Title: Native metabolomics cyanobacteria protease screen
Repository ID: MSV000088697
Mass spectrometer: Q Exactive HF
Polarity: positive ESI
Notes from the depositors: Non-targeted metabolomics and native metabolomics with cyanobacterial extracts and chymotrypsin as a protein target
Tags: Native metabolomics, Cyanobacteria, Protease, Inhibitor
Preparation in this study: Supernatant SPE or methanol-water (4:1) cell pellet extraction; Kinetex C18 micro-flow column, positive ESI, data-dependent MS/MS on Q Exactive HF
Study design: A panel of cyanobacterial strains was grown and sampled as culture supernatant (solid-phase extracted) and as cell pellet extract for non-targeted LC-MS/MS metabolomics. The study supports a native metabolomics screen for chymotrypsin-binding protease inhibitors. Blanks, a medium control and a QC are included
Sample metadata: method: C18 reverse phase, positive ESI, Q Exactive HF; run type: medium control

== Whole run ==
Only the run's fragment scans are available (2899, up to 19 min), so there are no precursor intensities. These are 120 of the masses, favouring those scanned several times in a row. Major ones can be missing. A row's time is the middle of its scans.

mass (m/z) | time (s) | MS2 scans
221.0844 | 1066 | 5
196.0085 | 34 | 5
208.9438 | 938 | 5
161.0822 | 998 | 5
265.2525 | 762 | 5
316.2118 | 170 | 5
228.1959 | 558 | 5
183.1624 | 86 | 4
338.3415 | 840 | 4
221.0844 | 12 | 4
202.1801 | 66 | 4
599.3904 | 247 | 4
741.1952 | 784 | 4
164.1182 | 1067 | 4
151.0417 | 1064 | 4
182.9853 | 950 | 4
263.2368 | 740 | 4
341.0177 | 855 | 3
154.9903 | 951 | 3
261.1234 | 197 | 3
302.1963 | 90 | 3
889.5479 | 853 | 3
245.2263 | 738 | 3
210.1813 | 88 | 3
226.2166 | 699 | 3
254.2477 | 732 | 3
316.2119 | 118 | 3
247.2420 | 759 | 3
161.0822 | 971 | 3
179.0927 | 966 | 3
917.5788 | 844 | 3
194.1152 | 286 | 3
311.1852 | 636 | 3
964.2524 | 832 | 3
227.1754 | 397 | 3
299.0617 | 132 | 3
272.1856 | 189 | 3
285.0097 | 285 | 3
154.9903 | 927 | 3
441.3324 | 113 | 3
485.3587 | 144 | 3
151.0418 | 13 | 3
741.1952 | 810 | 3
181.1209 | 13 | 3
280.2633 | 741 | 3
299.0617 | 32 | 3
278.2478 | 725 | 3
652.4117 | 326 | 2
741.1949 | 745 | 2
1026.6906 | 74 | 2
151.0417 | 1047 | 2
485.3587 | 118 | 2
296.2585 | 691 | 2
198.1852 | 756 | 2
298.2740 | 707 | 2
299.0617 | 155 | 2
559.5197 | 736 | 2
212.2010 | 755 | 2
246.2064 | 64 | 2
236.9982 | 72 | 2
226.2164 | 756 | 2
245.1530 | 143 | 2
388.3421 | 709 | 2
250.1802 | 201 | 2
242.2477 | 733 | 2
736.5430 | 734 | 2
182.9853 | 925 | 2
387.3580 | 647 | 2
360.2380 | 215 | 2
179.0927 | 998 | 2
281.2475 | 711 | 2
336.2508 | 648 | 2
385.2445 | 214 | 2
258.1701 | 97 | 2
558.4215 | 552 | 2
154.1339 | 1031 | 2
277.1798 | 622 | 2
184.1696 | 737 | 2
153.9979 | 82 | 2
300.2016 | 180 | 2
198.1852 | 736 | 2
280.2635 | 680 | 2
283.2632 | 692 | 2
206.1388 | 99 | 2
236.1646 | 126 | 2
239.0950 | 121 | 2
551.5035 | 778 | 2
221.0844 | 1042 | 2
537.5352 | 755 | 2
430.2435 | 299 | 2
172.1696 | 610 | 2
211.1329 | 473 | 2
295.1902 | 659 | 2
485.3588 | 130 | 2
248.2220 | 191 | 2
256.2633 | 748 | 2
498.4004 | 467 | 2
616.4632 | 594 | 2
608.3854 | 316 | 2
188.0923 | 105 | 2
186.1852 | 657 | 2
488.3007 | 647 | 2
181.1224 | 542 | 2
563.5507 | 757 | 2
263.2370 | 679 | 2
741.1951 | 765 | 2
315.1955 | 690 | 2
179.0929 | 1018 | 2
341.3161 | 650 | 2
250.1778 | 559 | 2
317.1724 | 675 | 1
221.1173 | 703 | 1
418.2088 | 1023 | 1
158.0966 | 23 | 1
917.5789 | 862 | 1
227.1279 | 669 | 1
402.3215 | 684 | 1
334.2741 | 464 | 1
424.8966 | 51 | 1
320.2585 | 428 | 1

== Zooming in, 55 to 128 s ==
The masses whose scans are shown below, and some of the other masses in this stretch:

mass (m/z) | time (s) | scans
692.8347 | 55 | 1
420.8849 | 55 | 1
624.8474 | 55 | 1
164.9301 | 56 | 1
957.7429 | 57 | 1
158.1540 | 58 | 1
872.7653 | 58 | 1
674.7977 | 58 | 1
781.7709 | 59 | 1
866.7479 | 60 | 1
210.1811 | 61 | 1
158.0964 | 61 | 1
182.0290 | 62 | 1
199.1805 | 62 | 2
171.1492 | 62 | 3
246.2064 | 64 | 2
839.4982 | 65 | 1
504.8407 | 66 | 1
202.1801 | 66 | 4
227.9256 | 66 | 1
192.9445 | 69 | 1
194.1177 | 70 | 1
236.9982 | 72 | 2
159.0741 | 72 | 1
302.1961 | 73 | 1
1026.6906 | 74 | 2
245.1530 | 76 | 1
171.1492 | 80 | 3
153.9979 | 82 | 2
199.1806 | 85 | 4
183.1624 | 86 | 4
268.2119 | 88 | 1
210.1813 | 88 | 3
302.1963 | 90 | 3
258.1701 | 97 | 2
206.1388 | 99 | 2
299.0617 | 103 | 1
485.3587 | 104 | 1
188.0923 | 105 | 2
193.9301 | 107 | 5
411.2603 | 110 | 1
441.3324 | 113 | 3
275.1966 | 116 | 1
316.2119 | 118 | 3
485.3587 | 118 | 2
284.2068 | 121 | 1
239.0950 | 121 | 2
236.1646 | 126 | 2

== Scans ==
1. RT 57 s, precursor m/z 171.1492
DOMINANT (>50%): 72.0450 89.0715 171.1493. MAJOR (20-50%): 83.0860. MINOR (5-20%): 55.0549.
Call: Ion C9H19N2O+, likely [M+H]+ of C9H18N2O; structure open.
Possible structures for C9H18N2O [M+H]+ (probability): 0.28 3-Cyclohexyl-1,1-dimethylurea, CN(C)C(=O)NC1CCCCC1; 0.72 something else
Peak formulas, by exact mass: 171.1493: C9H19N2O+ (precursor); 89.0715: C3H9N2O+ (loss of C6H10); 83.0860: C6H11+ (loss of C3H8N2O); 72.0450: C3H6NO+ (loss of C6H13N); 55.0549: C4H7+

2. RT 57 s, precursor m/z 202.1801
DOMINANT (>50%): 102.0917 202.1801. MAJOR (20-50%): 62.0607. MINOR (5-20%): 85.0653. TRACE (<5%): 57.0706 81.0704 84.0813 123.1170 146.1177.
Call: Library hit: 4-Hydroxy-1-(2-hydroxyethyl)-2,2,6,6-tetramethylpiperidine; C11H23NO2; [M+H]+; CC1(C)CC(O)CC(C)(C)N1CCO. Isomers are not excluded.
Peak formulas, by exact mass: 202.1801: C11H24NO2+ (precursor); 146.1177: C7H16NO2+ (loss of C4H8); 123.1170: C9H15+; 102.0917: C5H12NO+; 85.0653: C5H9O+; 84.0813: C5H10N+ tetrahydropyridinium (piperidine type); 81.0704: C6H9+; 62.0607: C2H8NO+

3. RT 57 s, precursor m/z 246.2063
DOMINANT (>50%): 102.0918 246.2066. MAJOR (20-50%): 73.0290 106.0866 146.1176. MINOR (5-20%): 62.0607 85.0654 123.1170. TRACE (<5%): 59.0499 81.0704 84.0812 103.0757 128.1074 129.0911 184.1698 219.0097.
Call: Composition C13H28NO3+; not identified further.
Peak formulas, by exact mass: 246.2066: C13H28NO3+ (precursor); 146.1176: C7H16NO2+; 129.0911: C7H13O2+; 123.1170: C9H15+; 106.0866: C4H12NO2+; 103.0757: C5H11O2+; 102.0918: C5H12NO+; 85.0654: C5H9O+; 84.0812: C5H10N+; 81.0704: C6H9+; 73.0290: C3H5O2+; 62.0607: C2H8NO+; 59.0499: C3H7O+

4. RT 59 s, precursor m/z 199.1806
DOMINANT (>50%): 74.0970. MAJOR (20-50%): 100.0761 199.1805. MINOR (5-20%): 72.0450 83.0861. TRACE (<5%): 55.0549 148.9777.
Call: Ion C11H23N2O+, likely [M+H]+ of C11H22N2O; structure open. Class: Organic carbonic acids and derivatives.
Possible structures for C11H22N2O [M+H]+ (probability): 0.20 3-cyclohexyl-1,1-diethylurea, CCN(CC)C(=O)NC1CCCCC1; 0.80 something else
Peak formulas, by exact mass: 199.1805: C11H23N2O+ (precursor); 100.0761: C5H10NO+ (loss of C6H13N); 83.0861: C6H11+; 74.0970: C4H12N+; 72.0450: C3H6NO+

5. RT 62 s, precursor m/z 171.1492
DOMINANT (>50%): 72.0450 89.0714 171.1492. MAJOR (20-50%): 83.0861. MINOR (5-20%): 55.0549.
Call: Ion C9H19N2O+, likely [M+H]+ of C9H18N2O; structure open.
Possible structures for C9H18N2O [M+H]+ (probability): 0.28 3-Cyclohexyl-1,1-dimethylurea, CN(C)C(=O)NC1CCCCC1; 0.72 something else
Peak formulas, by exact mass: 171.1492: C9H19N2O+ (precursor); 89.0714: C3H9N2O+ (loss of C6H10); 83.0861: C6H11+ (loss of C3H8N2O); 72.0450: C3H6NO+ (loss of C6H13N); 55.0549: C4H7+

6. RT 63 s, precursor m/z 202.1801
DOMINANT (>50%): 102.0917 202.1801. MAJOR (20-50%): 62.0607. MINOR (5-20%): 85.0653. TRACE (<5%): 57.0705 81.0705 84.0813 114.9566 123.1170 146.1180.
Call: C11H23NO2, seen as [M+H]+. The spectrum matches 4-Hydroxy-1-(2-hydroxyethyl)-2,2,6,6-tetramethylpiperidine, C1C(O)CC(C)(C)N(CCO)C1(C)C (MSI level 2).
Peak formulas, by exact mass: 202.1801: C11H24NO2+ (precursor); 146.1180: C7H16NO2+ (loss of C4H8); 123.1170: C9H15+; 102.0917: C5H12NO+; 85.0653: C5H9O+; 84.0813: C5H10N+ tetrahydropyridinium (piperidine type); 81.0705: C6H9+; 62.0607: C2H8NO+

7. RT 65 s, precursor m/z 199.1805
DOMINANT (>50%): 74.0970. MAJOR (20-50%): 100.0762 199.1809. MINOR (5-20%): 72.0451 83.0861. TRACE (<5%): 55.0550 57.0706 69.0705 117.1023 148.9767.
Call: Ion C11H23N2O+, likely [M+H]+ of C11H22N2O; structure open. Class: Organic carbonic acids and derivatives.
Possible structures for C11H22N2O [M+H]+ (probability): 0.20 3-cyclohexyl-1,1-diethylurea, CCN(CC)C(=O)NC1CCCCC1; 0.80 something else
Peak formulas, by exact mass: 199.1809: C11H23N2O+ (precursor); 100.0762: C5H10NO+ (loss of C6H13N); 83.0861: C6H11+; 74.0970: C4H12N+; 72.0451: C3H6NO+

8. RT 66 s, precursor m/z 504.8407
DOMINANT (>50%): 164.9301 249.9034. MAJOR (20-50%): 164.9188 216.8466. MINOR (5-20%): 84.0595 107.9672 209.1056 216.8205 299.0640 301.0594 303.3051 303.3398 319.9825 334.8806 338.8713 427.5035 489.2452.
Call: Reads as inorganic or metal-containing ion.

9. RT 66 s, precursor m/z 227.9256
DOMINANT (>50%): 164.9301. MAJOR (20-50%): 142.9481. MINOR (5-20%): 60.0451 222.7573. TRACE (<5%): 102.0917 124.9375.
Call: Reads as inorganic or metal-containing ion.

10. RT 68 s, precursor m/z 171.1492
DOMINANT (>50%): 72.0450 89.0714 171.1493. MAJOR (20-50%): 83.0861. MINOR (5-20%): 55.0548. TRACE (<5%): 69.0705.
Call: Ion C9H19N2O+, likely [M+H]+ of C9H18N2O; structure open.
Possible structures for C9H18N2O [M+H]+ (probability): 0.28 3-Cyclohexyl-1,1-dimethylurea, CN(C)C(=O)NC1CCCCC1; 0.72 something else
Peak formulas, by exact mass: 171.1493: C9H19N2O+ (precursor); 89.0714: C3H9N2O+ (loss of C6H10); 83.0861: C6H11+ (loss of C3H8N2O); 72.0450: C3H6NO+ (loss of C6H13N); 55.0548: C4H7+

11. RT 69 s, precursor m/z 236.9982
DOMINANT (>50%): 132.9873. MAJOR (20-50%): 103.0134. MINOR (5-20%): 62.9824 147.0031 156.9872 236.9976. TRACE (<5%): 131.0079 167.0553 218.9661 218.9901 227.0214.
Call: Reads as inorganic or metal-containing ion.

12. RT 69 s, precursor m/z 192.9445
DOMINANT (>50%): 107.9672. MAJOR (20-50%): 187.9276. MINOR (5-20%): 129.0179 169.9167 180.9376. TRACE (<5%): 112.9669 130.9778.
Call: Reads as inorganic or metal-containing ion.

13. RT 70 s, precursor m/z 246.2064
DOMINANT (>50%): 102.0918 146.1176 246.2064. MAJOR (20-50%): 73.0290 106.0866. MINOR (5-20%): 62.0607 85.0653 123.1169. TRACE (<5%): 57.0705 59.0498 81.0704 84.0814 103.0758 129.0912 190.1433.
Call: Composition C13H28NO3+; not identified further.
Peak formulas, by exact mass: 246.2064: C13H28NO3+ (precursor); 146.1176: C7H16NO2+; 129.0912: C7H13O2+; 123.1169: C9H15+; 106.0866: C4H12NO2+; 103.0758: C5H11O2+; 102.0918: C5H12NO+; 85.0653: C5H9O+; 84.0814: C5H10N+; 81.0704: C6H9+; 73.0290: C3H5O2+; 62.0607: C2H8NO+; 59.0498: C3H7O+

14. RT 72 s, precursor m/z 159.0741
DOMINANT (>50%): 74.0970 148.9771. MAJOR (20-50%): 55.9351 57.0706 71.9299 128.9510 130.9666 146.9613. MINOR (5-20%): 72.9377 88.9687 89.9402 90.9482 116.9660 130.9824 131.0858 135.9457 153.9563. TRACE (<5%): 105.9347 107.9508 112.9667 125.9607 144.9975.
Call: Not annotated.

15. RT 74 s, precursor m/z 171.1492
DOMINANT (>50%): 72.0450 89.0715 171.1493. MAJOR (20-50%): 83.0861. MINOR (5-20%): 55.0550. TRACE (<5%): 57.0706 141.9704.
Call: Ion C9H19N2O+, likely [M+H]+ of C9H18N2O; structure open.
Possible structures for C9H18N2O [M+H]+ (probability): 0.28 3-Cyclohexyl-1,1-dimethylurea, CN(C)C(=O)NC1CCCCC1; 0.72 something else
Peak formulas, by exact mass: 171.1493: C9H19N2O+ (precursor); 89.0715: C3H9N2O+ (loss of C6H10); 83.0861: C6H11+ (loss of C3H8N2O); 72.0450: C3H6NO+ (loss of C6H13N); 55.0550: C4H7+

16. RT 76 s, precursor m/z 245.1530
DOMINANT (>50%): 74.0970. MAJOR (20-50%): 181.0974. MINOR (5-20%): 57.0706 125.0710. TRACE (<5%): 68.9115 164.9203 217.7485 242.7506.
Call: Fragments with one fitting formula: 74.0970 C4H12N+.

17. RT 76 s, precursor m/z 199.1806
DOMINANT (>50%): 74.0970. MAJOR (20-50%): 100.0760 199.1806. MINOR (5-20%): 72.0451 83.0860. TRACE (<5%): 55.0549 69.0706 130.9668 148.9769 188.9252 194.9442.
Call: Ion C11H23N2O+, likely [M+H]+ of C11H22N2O; structure open. Class: Organic carbonic acids and derivatives.
Possible structures for C11H22N2O [M+H]+ (probability): 0.20 3-cyclohexyl-1,1-diethylurea, CCN(CC)C(=O)NC1CCCCC1; 0.80 something else
Peak formulas, by exact mass: 199.1806: C11H23N2O+ (precursor); 100.0760: C5H10NO+ (loss of C6H13N); 83.0860: C6H11+; 74.0970: C4H12N+; 72.0451: C3H6NO+

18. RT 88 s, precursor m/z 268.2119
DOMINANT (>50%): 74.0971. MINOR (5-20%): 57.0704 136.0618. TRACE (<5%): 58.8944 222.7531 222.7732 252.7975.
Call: Fragments with one fitting formula: 74.0971 C4H12N+, 57.0704 C4H9+.

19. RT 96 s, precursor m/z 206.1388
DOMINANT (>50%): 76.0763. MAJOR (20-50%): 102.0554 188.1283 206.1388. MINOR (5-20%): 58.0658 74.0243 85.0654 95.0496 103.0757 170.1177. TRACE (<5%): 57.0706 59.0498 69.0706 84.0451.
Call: Putatively Dexpanthenol (C9H19NO4, [M+H]+): CC(C)(CO)C(O)C(=O)NCCCO Stereochemistry is not determined. Belongs to Fatty Acyls.
Peak formulas, by exact mass: 206.1388: C9H20NO4+ (precursor); 188.1283: C9H18NO3+ (loss of H2O); 170.1177: C9H16NO2+ (loss of 2 H2O); 103.0757: C5H11O2+; 102.0554: C4H8NO2+; 95.0496: C6H7O+; 85.0654: C5H9O+; 84.0451: C4H6NO+; 76.0763: C3H10NO+; 74.0243: C2H4NO2+; 69.0706: C5H9+; 59.0498: C3H7O+; 58.0658: C3H8N+; 57.0706: C4H9+

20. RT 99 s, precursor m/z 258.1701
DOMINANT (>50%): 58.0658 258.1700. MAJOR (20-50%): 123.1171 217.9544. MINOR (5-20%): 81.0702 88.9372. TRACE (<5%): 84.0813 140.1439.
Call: Ion C13H24NO4+, likely [M+H]+ of C13H23NO4; structure open.
Possible structures for C13H23NO4 [M+H]+ (probability): 0.39 4-oxo-4-(2,2,6,6-tetramethylpiperidin-4-yl)oxybutanoic acid, CC1(C)CC(OC(=O)CCC(=O)O)CC(C)(C)N1; 0.07 COC(=O)CC(=O)OC1CC(C)(C)NC(C)(C)C1; 0.54 something else
Peak formulas, by exact mass: 258.1700: C13H24NO4+ (precursor); 140.1439: C9H18N+; 123.1171: C9H15+; 84.0813: C5H10N+; 81.0702: C6H9+; 58.0658: C3H8N+

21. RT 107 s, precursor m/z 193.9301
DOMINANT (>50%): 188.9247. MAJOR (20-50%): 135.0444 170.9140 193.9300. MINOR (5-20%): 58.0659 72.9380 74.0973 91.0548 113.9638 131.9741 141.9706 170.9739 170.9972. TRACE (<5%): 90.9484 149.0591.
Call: Precursor loses HPO3 to 113.9638.

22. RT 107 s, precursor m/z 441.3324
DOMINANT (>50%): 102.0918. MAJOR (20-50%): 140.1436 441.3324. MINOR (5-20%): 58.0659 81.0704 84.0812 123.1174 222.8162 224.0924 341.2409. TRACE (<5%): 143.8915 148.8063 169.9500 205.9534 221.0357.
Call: Ion C24H45N2O5+, likely [M+H]+ of C24H44N2O5; structure open.
Possible structures for C24H44N2O5 [M+H]+ (probability): 0.16 CC1(C)CC(OC(=O)CCC(=O)OC2CC(C)(C)N(CCO)C(C)(C)C2)CC(C)(C)N1 (in silico); 0.84 something else
Peak formulas, by exact mass: 441.3324: C24H45N2O5+ (precursor); 224.0924: C11H14NO4+; 140.1436: C9H18N+; 123.1174: C9H15+; 102.0918: C5H12NO+; 84.0812: C5H10N+; 81.0704: C6H9+; 58.0659: C3H8N+

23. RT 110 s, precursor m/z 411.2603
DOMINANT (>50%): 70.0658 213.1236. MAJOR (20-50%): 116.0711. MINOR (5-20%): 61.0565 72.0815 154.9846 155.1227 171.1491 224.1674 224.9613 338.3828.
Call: [M+H]+ of C20H34N4O5; probably CC(C)C(N)C(=O)NC(C(=O)N1CCCC1C(=O)N1CCCC1C(=O)O)C(C)C or a near isomer. Class: Polypeptides.
Peak formulas, by exact mass: 213.1236: C10H17N2O3+; 171.1491: C9H19N2O+; 116.0711: C5H10NO2+; 72.0815: C4H10N+; 70.0658: C4H8N+

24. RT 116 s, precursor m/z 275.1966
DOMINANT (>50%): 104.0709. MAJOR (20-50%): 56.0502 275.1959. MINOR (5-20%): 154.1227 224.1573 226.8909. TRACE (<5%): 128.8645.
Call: Composition C13H27N2O4+; not identified further. Class: Carboxylic acids and derivatives.
Possible structures for C13H26N2O4 [M+H]+ (probability): 0.14 NCC1(CC(=O)NC(CO)(CO)CO)CCCCC1; 0.86 something else
Peak formulas, by exact mass: 275.1959: C13H27N2O4+ (precursor); 154.1227: C9H16NO+; 104.0709: C4H10NO2+; 56.0502: C3H6N+

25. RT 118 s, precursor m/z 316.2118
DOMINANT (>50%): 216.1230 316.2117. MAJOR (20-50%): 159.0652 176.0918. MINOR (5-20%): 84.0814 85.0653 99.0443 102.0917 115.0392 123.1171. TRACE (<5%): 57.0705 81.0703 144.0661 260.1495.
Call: [M+H]+ of C16H29NO5; best candidate, uncertain: COC(=O)CCC(=O)OCCN1C(C)(C)CC(O)CC1(C)C.
Possible structures for C16H29NO5 [M+H]+ (probability): 0.66 COC(=O)CCC(=O)OCCN1C(C)(C)CC(O)CC1(C)C; 0.06 C=C(CC(=O)OC)OOCCN1C(C)(C)CC(O)CC1(C)C; 0.03 COC(=O)CCC(=O)OCCN1C(C)(C)CCC(O)C1(C)C; 0.25 something else
Peak formulas, by exact mass: 316.2117: C16H30NO5+ (precursor); 216.1230: C10H18NO4+; 176.0918: C7H14NO4+; 159.0652: C7H11O4+; 123.1171: C9H15+; 115.0392: C5H7O3+; 102.0917: C5H12NO+; 99.0443: C5H7O2+; 85.0653: C5H9O+; 84.0814: C5H10N+; 57.0705: C4H9+

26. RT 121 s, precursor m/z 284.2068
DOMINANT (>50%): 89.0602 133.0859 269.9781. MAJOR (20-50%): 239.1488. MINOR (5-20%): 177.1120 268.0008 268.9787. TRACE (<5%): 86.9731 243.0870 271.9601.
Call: Best ion formula, uncertain: C12H30NO6+. The call may need more than this one scan.
Peak formulas, by exact mass: 239.1488: C10H23O6+ (loss of C2H7N); 133.0859: C6H13O3+; 89.0602: C4H9O2+

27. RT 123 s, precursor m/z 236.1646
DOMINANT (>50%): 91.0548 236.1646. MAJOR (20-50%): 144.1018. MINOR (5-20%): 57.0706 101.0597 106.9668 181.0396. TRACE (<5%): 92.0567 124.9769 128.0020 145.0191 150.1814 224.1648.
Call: Composition C14H22NO2+; not identified further.
Possible structures for C14H22NO2 [M]+ (probability): 0.17 C[N+](C)(CCCCC(=O)O)Cc1ccccc1 (in silico); 0.83 something else
Peak formulas, by exact mass: 236.1646: C14H22NO2+ (precursor); 144.1018: C7H14NO2+ (loss of C7H8); 101.0597: C5H9O2+; 91.0548: C7H7+; 57.0706: C4H9+

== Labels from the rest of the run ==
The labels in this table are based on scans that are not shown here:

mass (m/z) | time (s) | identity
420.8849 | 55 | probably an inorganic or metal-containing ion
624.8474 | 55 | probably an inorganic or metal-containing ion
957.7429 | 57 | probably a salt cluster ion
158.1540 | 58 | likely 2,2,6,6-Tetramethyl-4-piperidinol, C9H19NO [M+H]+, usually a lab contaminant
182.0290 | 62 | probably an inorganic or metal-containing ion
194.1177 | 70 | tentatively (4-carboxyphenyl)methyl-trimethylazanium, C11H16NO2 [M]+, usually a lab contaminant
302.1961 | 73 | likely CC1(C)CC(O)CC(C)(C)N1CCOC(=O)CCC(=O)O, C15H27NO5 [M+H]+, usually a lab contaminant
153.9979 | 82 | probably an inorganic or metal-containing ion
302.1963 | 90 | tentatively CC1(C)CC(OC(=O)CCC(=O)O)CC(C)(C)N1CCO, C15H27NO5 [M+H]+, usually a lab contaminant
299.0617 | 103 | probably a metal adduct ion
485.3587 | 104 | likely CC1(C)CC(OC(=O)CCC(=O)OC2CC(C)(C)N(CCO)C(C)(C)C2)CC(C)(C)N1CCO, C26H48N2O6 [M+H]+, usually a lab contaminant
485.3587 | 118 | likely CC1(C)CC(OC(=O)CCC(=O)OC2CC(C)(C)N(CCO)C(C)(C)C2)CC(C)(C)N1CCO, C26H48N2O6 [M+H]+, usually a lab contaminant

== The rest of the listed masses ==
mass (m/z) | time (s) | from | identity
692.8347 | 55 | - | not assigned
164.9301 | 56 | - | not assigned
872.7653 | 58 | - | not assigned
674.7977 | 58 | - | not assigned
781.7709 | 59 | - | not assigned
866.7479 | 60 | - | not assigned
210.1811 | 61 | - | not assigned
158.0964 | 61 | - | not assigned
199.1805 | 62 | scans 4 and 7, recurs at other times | probably C11H22N2O [M+H]+ (perhaps background, or a peak's tail)
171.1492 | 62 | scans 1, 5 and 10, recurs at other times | probably C9H18N2O [M+H]+ (perhaps background, or a peak's tail)
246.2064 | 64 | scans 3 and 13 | C13H28NO3+
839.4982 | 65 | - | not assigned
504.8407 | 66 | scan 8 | probably an inorganic or metal-containing ion
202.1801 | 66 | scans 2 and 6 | putatively 4-Hydroxy-1-(2-hydroxyethyl)-2,2,6,6-tetramethylpiperidine, C11H23NO2 [M+H]+, usually a lab contaminant
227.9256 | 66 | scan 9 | probably an inorganic or metal-containing ion
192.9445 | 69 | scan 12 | probably an inorganic or metal-containing ion
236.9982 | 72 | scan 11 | probably an inorganic or metal-containing ion
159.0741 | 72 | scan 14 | not assigned
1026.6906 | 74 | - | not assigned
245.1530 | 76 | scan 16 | not assigned
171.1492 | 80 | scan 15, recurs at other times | probably C9H18N2O [M+H]+ (perhaps background, or a peak's tail)
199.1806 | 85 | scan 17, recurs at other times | probably C11H22N2O [M+H]+ (perhaps background, or a peak's tail)
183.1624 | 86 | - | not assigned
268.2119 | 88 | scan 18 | not assigned
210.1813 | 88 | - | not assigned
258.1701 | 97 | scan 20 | probably C13H23NO4 [M+H]+
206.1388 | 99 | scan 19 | putatively Dexpanthenol, C9H19NO4 [M+H]+
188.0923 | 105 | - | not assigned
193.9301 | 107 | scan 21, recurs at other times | not assigned (perhaps background, or a peak's tail)
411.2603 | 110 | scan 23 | likely CC(C)C(N)C(=O)NC(C(=O)N1CCCC1C(=O)N1CCCC1C(=O)O)C(C)C or an isomer, C20H34N4O5 [M+H]+
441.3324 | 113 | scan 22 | probably C24H44N2O5 [M+H]+
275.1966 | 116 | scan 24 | C13H27N2O4+
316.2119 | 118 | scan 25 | tentatively COC(=O)CCC(=O)OCCN1C(C)(C)CC(O)CC1(C)C, C16H29NO5 [M+H]+, usually a lab contaminant
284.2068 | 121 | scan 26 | tentatively C12H30NO6+
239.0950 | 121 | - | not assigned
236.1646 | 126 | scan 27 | C14H22NO2+